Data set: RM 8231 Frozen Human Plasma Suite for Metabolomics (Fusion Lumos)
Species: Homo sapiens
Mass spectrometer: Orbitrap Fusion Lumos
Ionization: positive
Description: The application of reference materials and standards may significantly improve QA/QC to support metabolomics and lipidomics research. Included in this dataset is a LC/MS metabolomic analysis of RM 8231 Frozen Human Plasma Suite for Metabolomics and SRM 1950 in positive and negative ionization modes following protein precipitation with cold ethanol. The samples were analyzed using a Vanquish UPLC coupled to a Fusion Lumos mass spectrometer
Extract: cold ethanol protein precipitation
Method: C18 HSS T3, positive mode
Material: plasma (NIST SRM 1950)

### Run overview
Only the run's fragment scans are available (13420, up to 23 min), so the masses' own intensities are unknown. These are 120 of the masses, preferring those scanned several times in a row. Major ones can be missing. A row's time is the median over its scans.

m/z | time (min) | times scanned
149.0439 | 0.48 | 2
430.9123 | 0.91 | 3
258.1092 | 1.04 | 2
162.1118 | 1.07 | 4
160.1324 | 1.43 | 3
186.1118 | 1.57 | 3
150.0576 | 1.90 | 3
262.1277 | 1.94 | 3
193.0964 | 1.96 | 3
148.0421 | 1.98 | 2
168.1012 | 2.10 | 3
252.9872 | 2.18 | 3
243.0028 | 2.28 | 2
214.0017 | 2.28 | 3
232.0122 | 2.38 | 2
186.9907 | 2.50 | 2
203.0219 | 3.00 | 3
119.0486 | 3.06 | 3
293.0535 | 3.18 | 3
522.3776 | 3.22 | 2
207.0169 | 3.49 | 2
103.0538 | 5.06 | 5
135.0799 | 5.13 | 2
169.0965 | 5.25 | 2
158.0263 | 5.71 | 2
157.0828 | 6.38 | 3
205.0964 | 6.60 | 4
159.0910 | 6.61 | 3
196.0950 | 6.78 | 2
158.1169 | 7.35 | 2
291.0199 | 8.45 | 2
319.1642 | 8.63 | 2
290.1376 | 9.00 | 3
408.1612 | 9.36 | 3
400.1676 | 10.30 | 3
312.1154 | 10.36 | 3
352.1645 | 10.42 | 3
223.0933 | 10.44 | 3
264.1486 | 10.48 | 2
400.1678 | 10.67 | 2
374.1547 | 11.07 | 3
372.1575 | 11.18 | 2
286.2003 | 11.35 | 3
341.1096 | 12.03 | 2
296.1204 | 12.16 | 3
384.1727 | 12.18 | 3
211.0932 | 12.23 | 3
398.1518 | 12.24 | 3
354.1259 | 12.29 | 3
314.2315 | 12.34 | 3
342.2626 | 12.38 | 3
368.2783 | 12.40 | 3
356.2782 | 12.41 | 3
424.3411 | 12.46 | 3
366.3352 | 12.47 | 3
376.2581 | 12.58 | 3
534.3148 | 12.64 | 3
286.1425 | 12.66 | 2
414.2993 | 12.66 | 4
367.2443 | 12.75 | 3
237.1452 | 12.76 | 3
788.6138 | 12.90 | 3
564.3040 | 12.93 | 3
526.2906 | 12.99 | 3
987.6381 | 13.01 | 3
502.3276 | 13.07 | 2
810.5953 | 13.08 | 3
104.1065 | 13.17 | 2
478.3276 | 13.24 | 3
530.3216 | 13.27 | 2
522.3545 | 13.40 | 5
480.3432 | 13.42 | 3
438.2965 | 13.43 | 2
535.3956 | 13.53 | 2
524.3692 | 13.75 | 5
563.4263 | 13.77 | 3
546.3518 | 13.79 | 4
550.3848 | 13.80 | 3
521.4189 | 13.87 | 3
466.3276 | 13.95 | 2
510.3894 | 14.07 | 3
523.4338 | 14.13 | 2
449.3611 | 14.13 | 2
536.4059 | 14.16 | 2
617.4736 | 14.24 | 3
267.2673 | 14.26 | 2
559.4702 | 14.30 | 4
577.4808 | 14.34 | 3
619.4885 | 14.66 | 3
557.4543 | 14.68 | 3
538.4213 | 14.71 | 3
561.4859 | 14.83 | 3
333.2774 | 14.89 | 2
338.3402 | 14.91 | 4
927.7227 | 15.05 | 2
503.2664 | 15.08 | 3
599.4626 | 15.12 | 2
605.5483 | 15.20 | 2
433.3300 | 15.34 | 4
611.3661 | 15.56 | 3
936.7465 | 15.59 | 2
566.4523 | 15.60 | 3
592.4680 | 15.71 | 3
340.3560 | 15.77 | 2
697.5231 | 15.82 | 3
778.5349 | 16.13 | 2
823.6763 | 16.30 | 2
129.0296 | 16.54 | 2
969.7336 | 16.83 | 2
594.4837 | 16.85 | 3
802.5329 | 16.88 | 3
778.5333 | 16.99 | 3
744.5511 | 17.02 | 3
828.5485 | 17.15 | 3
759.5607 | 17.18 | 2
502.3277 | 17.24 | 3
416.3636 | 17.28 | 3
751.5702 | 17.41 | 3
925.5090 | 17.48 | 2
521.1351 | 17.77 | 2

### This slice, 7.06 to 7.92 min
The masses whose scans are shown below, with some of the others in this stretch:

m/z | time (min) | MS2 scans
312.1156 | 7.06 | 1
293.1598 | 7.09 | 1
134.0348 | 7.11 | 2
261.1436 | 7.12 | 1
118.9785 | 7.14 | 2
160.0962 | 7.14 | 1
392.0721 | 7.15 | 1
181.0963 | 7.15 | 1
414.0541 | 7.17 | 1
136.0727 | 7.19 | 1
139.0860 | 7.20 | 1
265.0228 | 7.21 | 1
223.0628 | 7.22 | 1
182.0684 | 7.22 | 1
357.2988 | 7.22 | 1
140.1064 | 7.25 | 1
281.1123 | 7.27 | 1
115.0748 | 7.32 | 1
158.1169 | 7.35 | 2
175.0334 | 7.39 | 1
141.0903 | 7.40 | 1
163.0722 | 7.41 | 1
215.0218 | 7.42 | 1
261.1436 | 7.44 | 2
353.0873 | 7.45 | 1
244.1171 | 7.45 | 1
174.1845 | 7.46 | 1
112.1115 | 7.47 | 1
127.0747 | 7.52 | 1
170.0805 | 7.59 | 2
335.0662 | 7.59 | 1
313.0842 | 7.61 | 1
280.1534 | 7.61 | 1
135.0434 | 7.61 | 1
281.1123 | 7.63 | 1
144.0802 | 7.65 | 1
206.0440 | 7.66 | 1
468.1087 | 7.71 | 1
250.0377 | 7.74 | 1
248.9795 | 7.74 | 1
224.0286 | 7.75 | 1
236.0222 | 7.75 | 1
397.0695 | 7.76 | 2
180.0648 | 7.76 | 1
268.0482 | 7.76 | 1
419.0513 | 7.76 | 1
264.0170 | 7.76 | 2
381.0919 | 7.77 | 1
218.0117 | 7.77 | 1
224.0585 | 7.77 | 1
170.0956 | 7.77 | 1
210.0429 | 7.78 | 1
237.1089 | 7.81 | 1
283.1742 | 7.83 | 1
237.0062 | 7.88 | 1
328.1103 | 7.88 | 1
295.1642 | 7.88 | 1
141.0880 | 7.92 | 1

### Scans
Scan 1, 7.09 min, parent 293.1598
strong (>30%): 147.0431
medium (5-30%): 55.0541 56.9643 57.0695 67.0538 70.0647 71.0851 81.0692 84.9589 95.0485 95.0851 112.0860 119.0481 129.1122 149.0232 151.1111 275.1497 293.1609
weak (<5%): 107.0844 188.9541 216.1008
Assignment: Ion C14H21N4O3+, likely [M+H]+ of C14H20N4O3; structure open.
Structure candidates for C14H20N4O3 [M+H]+, most likely first: N=C(N)NCC(O)CCNC(=O)C=Cc1ccc(O)cc1 0.34 | NC(N)=NCCC(O)CNC(=O)C=Cc1ccc(O)cc1 0.16 | none of these 0.50
Peak assignments: m/z 55.0541 C4H7+ | m/z 57.0695 C4H9+ | m/z 67.0538 C5H7+ | m/z 70.0647 C4H8N+ | m/z 71.0851 C5H11+ | m/z 81.0692 C6H9+ | m/z 95.0485 C6H7O+ loss of C8H14N4O2 | m/z 95.0851 C7H11+ loss of C7H10N4O3 | m/z 107.0844 C8H11+ loss of C6H10N4O3 | m/z 112.0860 C5H10N3+ loss of C9H11NO3 | m/z 119.0481 C8H7O+ loss of C6H14N4O2 | m/z 129.1122 C5H13N4+ loss of C9H8O3 | m/z 147.0431 C9H7O2+ loss of C5H14N4O | m/z 149.0232 C8H5O3+ loss of C6H16N4 | m/z 151.1111 C10H15O+ loss of C4H6N4O2 | m/z 216.1008 C13H14NO2+ loss of CH7N3O | m/z 293.1609 precursor

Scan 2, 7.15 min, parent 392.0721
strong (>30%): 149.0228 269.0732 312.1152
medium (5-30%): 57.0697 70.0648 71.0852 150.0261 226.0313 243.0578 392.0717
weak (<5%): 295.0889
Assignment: Ion C17H18N3O4S2+, likely [M+H]+ of C17H17N3O4S2; structure open.
Structure candidates for C17H17N3O4S2 [M+H]+, most likely first: O=S(=O)(O)Oc1ccc2c(c1)Sc1ccccc1C(N1CCNCC1)=N2 (in silico) 0.22 | none of these 0.78
Peak assignments: m/z 57.0697 C4H9+ | m/z 70.0648 C4H8N+ | m/z 71.0852 C5H11+ | m/z 149.0228 C8H5O3+ | m/z 243.0578 C13H11N2OS+ loss of C4H7NO3S | m/z 269.0732 C15H13N2OS+ loss of C2H5NO3S | m/z 295.0889 C17H15N2OS+ loss of H3NO3S | m/z 312.1152 C17H18N3OS+ loss of SO3 | m/z 392.0717 precursor

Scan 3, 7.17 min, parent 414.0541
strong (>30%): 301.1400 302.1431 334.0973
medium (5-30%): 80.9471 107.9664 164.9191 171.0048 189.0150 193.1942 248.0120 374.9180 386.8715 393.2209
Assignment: Elutes with scan 2, and the two masses fit one molecule, C17H17N3O4S2, as [M+H]+ there and [M+Na]+ here. The ion is then C17H17N3NaO4S2+.
Peak assignments: m/z 189.0150 C8H6NaO4+ | m/z 334.0973 C17H17N3NaOS+ loss of SO3

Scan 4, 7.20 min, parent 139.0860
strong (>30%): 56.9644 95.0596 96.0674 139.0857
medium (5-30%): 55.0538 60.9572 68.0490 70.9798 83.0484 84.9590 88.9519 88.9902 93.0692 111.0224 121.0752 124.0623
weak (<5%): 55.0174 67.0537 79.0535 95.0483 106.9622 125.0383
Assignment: Ion C7H11N2O+, likely [M+H]+ of C7H10N2O; structure open.
Peak assignments: m/z 55.0174 C3H3O+ loss of C4H8N2 | m/z 55.0538 C4H7+ loss of C3H4N2O | m/z 67.0537 C5H7+ loss of C2H4N2O | m/z 68.0490 C4H6N+ loss of C3H5NO | m/z 79.0535 C6H7+ loss of CH4N2O | m/z 83.0484 C5H7O+ loss of C2H4N2 | m/z 95.0483 C6H7O+ loss of CH4N2 | m/z 95.0596 C5H7N2+ loss of C2H4O | m/z 121.0752 C7H9N2+ loss of H2O | m/z 124.0623 C6H8N2O+• | m/z 139.0857 precursor

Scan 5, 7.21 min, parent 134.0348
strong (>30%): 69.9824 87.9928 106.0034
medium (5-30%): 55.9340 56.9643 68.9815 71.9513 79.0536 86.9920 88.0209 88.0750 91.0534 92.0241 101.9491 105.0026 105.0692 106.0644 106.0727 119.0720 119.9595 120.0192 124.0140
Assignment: Mass differences fit C2H4 to 106.0034, C2H6O to 87.9928. Small ions: 92.0241 C4H2N3+, 79.0536 C6H7+. Formula: undetermined. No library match.

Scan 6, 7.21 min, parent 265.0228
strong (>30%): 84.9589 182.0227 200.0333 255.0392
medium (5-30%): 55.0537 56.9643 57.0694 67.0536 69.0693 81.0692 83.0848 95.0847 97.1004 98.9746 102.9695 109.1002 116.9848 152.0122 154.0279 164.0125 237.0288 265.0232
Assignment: Likely calcium adduct ion: CaC8H9N4O4+.

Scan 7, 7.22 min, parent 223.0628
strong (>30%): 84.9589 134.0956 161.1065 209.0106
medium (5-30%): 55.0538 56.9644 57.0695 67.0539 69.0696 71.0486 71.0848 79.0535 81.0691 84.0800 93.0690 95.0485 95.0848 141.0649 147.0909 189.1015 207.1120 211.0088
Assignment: Small ions: 147.0909 C9H11N2+, 134.0956 C9H12N+, 95.0848 C7H11+, 95.0485 C6H7O+, 93.0690 C7H9+, 84.0800 C5H10N+, 81.0691 C6H9+, 79.0535 C6H7+, 71.0848 C5H11+, 71.0486 C4H7O+, 69.0696 C5H9+, 67.0539 C5H7+, 57.0695 C4H9+, 55.0538 C4H7+. Formula: undetermined. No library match.

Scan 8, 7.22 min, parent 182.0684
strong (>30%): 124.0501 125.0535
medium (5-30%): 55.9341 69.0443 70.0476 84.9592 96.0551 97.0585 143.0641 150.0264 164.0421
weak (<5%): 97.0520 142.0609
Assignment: Small ions: 124.0501 C5H6N3O+, 96.0551 C4H6N3+, 69.0443 C3H5N2+. Formula: undetermined. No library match.

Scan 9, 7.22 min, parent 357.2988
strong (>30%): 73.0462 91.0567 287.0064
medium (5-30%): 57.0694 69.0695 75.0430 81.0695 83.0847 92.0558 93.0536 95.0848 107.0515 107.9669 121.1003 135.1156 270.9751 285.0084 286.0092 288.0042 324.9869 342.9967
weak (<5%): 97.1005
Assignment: Best ion formula, uncertain: C21H41O4+. Some main peaks are unassigned, so the spectrum may be mixed.

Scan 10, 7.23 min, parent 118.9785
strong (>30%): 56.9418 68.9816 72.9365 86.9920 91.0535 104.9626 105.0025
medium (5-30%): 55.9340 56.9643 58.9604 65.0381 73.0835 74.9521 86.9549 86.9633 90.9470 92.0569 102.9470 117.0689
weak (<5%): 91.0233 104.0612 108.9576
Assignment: Likely iron adduct ion: FeC2H7O2+.

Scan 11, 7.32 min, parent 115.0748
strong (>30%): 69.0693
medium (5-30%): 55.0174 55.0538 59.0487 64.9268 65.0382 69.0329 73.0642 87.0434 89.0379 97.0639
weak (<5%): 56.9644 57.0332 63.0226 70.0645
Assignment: Ion C6H11O2+, likely [M+H]+ of C6H10O2; structure open.
Structure candidates for C6H10O2 [M+H]+, most likely first: 5-Hexanolide, CC1CCCC(=O)O1 0.04 | 5-hexenoic acid, C=CCCCC(=O)O 0.04 | Cyclopentanecarboxylic acid, O=C(O)C1CCCC1 0.04 | none of these 0.88
Peak assignments: m/z 55.0174 C3H3O+ loss of C3H8O | m/z 55.0538 C4H7+ loss of C2H4O2 | m/z 59.0487 C3H7O+ loss of C3H4O | m/z 63.0226 C5H3+ | m/z 65.0382 C5H5+ | m/z 69.0329 C4H5O+ loss of C2H6O | m/z 69.0693 C5H9+ loss of CH2O2 | m/z 73.0642 C4H9O+ loss of C2H2O | m/z 87.0434 C4H7O2+ loss of C2H4 | m/z 97.0639 C6H9O+ loss of H2O

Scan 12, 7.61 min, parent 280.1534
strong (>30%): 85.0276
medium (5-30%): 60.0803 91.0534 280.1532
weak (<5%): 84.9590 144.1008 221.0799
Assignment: Phenylacetyl-carnitine, C15H22NO4, [M]+, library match (level 2). SMILES C[N+](C)(C)CC(CC(=O)O)OC(=O)Cc1ccccc1 Regioisomers cannot be ruled out by MS2.
Peak assignments: m/z 60.0803 C3H10N+ protonated trimethylamine | m/z 85.0276 C4H5O2+ acylcarnitine marker | m/z 91.0534 C7H7+ benzyl/tropylium | m/z 144.1008 C7H14NO2+ loss of C8H8O2 | m/z 221.0799 C12H13O4+ (*CC(CC(=O)O)OC(=O)Cc1ccccc1) | m/z 280.1532 precursor

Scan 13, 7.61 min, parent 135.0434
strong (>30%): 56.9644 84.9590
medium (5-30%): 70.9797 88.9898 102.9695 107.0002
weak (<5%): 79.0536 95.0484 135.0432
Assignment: Likely calcium adduct ion: CaC2H11N2O2+.

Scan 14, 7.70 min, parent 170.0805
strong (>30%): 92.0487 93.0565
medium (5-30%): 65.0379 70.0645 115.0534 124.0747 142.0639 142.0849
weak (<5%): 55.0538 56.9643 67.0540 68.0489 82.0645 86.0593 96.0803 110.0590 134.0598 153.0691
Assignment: Ion C8H12NO3+, likely [M+H]+ of C8H11NO3; structure open.
Structure candidates for C8H11NO3 [M+H]+, most likely first: pyridoxine, Cc1ncc(CO)c(CO)c1O 0.12 | 2-hydroxy-1-[1-(2-hydroxyethyl)pyrrol-2-yl]ethanone, O=C(CO)c1cccn1CCO 0.06 | 7-(hydroxymethyl)-2,3-dihydro-1H-pyrrolizine-1,2-diol, OCc1ccn2c1C(O)C(O)C2 0.04 | none of these 0.78
Peak assignments: m/z 65.0379 C5H5+ loss of C3H7NO3 | m/z 68.0489 C4H6N+ loss of C4H6O3 | m/z 70.0645 C4H8N+ loss of C4H4O3 | m/z 82.0645 C5H8N+ loss of C3H4O3 | m/z 92.0487 C6H6N+ loss of C2H6O3 | m/z 93.0565 C6H7N+• | m/z 96.0803 C6H10N+ loss of C2H2O3 | m/z 124.0747 C7H10NO+ loss of CH2O2 | m/z 142.0849 C7H12NO2+ loss of CO

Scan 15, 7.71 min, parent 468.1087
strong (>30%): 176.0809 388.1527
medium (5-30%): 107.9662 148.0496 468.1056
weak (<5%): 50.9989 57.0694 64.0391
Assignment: Ion C19H23ClN5O5S+, likely [M+H]+ of C19H22ClN5O5S; structure open.
Structure candidates for C19H22ClN5O5S [M+H]+, most likely first: O=c1n(CCCN2CCN(c3ccc(OS(=O)(=O)O)c(Cl)c3)CC2)nc2ccccn12 (in silico) 0.14 | O=c1n(CCCN2CCN(c3ccc(Cl)c(OS(=O)(=O)O)c3)CC2)nc2ccccn12 (in silico) 0.08 | none of these 0.78
Peak assignments: m/z 107.9662 C2H3ClNS+ | m/z 148.0496 C7H6N3O+ | m/z 176.0809 C9H10N3O+ | m/z 468.1056 precursor

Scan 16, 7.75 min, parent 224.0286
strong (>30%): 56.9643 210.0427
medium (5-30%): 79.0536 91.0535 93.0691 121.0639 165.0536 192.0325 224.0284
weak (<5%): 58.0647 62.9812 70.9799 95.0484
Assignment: Formula: undetermined. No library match.

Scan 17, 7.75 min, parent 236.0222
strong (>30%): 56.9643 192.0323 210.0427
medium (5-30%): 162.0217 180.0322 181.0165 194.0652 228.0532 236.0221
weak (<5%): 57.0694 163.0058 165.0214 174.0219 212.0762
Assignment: Likely calcium adduct ion: CaC9H10NO4+.

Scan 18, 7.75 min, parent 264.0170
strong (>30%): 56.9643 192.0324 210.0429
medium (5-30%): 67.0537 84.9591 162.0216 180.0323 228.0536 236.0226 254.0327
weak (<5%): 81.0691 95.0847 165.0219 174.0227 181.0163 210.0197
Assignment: Likely calcium adduct ion: CaC10H10NO5+.

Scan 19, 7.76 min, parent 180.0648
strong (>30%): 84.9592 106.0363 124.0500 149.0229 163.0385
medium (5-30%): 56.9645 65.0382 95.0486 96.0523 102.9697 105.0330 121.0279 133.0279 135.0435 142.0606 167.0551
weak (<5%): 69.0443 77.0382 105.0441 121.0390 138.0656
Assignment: Best ion formula, uncertain: C9H10NO3+. Some main peaks are unassigned, so the spectrum may be mixed.

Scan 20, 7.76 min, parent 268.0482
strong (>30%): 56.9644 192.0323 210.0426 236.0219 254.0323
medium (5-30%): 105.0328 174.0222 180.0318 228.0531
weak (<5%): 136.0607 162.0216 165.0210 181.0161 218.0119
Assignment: Likely calcium adduct ion: CaC10H14NO5+.

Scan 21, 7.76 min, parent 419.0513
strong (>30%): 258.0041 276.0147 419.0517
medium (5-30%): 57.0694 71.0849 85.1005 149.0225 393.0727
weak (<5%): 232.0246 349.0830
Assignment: Small ions: 85.1005 C6H13+, 71.0849 C5H11+, 57.0694 C4H9+. Tentative formulas, best first: C18H15N2O8S+, score 0.08. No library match.

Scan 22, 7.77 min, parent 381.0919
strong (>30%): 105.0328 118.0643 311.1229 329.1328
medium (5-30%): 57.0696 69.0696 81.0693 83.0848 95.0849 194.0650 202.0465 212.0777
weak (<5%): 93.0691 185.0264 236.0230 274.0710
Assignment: Small ions: 118.0643 C8H8N+, 95.0849 C7H11+, 83.0848 C6H11+, 81.0693 C6H9+, 69.0696 C5H9+, 57.0696 C4H9+. Formula: undetermined. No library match.

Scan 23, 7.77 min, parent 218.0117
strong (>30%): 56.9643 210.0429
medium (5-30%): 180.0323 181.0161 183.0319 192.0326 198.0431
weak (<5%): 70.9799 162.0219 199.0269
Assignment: Likely calcium adduct ion: CaC9H8NO3+.

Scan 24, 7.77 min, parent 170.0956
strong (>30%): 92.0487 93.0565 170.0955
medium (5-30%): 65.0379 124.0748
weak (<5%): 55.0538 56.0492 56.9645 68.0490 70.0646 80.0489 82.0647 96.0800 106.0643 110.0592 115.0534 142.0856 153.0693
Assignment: Level 3: C12H11N | [M+H]+ | Diphenylamine or isomer | c1ccccc1Nc1ccccc1.
Peak assignments: m/z 65.0379 C5H5+ loss of C7H7N | m/z 92.0487 C6H6N+ loss of C6H6 | m/z 93.0565 C6H7N+• | m/z 153.0693 C12H9+ loss of NH3 | m/z 170.0955 precursor

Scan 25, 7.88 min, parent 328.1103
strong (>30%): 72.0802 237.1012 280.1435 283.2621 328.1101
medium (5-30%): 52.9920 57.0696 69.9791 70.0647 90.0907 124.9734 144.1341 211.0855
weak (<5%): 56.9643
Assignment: C17H18N3O2S+ fits the precursor's mass; [M+H]+ of C17H17N3O2S. Structure not assigned.
Peak assignments: m/z 57.0696 C4H9+ | m/z 70.0647 C4H8N+ | m/z 72.0802 C4H10N+ | m/z 211.0855 C13H11N2O+ loss of C4H7NOS | m/z 237.1012 C15H13N2O+ loss of C2H5NOS | m/z 280.1435 C17H18N3O+ loss of OS | m/z 328.1101 precursor

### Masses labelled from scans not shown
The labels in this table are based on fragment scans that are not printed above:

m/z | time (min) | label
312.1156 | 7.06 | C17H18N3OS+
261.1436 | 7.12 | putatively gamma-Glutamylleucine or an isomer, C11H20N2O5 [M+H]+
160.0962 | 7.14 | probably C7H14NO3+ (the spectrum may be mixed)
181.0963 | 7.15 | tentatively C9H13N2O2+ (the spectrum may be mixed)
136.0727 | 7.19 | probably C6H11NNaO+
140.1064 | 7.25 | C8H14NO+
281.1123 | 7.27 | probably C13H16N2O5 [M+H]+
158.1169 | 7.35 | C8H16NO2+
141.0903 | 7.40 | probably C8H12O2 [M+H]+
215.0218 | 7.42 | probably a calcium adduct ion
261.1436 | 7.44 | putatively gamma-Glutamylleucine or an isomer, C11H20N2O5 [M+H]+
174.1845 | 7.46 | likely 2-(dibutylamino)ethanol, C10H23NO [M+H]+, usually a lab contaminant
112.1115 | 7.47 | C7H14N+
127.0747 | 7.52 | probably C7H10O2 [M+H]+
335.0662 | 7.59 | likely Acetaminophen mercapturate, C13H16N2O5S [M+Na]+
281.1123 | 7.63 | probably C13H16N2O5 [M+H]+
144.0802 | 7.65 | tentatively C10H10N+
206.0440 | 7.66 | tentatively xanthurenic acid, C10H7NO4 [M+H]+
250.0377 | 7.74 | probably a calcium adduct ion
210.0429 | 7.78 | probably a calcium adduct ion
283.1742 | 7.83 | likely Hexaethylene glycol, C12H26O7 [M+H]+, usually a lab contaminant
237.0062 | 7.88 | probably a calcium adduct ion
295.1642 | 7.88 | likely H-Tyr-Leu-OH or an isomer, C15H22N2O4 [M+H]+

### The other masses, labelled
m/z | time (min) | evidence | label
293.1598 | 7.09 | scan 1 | probably C14H20N4O3 [M+H]+
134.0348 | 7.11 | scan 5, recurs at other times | unknown (perhaps background, or a peak's tail)
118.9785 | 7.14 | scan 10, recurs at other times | probably an iron adduct ion (perhaps background, or a peak's tail)
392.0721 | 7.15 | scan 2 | probably C17H17N3O4S2 [M+H]+
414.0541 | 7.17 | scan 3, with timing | probably [M+Na]+ of the molecule that gives 392.0721 (C17H17N3O4S2)
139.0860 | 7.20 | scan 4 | probably C7H10N2O [M+H]+
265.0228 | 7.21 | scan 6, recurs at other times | probably a calcium adduct ion (perhaps background, or a peak's tail)
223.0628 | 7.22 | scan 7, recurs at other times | unknown (perhaps background, or a peak's tail)
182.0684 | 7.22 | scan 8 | unknown
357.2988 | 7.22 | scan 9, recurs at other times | tentatively C21H41O4+ (the spectrum may be mixed) (perhaps background, or a peak's tail)
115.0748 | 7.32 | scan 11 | probably C6H10O2 [M+H]+
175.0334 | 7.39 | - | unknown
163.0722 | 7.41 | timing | probably [M+Na]+ of the molecule that gives 141.0903 (C8H12O2)
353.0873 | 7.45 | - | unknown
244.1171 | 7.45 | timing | probably [M+H-NH3]+ of the molecule that gives 261.1436 (putatively gamma-Glutamylleucine or an isomer)
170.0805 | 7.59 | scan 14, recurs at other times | probably C8H11NO3 [M+H]+ (perhaps background, or a peak's tail)
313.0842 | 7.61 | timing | probably [M+H]+ of the molecule that gives 335.0662 (likely Acetaminophen mercapturate)
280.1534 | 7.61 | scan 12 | putatively Phenylacetyl-carnitine, C15H22NO4 [M]+
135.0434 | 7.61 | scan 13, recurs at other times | probably a calcium adduct ion (perhaps background, or a peak's tail)
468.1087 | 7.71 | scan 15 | probably C19H22ClN5O5S [M+H]+
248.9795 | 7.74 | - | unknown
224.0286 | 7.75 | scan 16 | unknown
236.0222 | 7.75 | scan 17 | probably a calcium adduct ion
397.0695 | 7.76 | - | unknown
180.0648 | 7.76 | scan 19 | tentatively C9H10NO3+ (the spectrum may be mixed)
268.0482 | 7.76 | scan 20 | probably a calcium adduct ion
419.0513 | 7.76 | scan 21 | unknown
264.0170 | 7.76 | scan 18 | probably a calcium adduct ion
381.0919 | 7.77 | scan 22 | unknown
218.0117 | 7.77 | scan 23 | probably a calcium adduct ion
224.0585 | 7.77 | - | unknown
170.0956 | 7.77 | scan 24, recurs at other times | tentatively Diphenylamine or an isomer, C12H11N [M+H]+ (perhaps background, or a peak's tail)
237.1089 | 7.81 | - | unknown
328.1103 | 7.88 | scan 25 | probably C17H17N3O2S [M+H]+
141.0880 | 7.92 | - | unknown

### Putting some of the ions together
- At 7.15 min, 2 masses probably come from one molecule, C17H17N3O4S2: 392.0721 [M+H]+ and 414.0541 [M+Na]+.
- At 7.40 min, 2 masses probably come from one molecule, C8H12O2: 141.0903 [M+H]+ and 163.0722 [M+Na]+.
- At 7.44 min, 2 masses probably come from one molecule, putatively gamma-Glutamylleucine or an isomer (C11H20N2O5): 261.1436 [M+H]+ and 244.1171 [M+H-NH3]+.
- At 7.59 min, 2 masses probably come from one molecule, likely Acetaminophen mercapturate (C13H16N2O5S): 335.0662 [M+Na]+ and 313.0842 [M+H]+.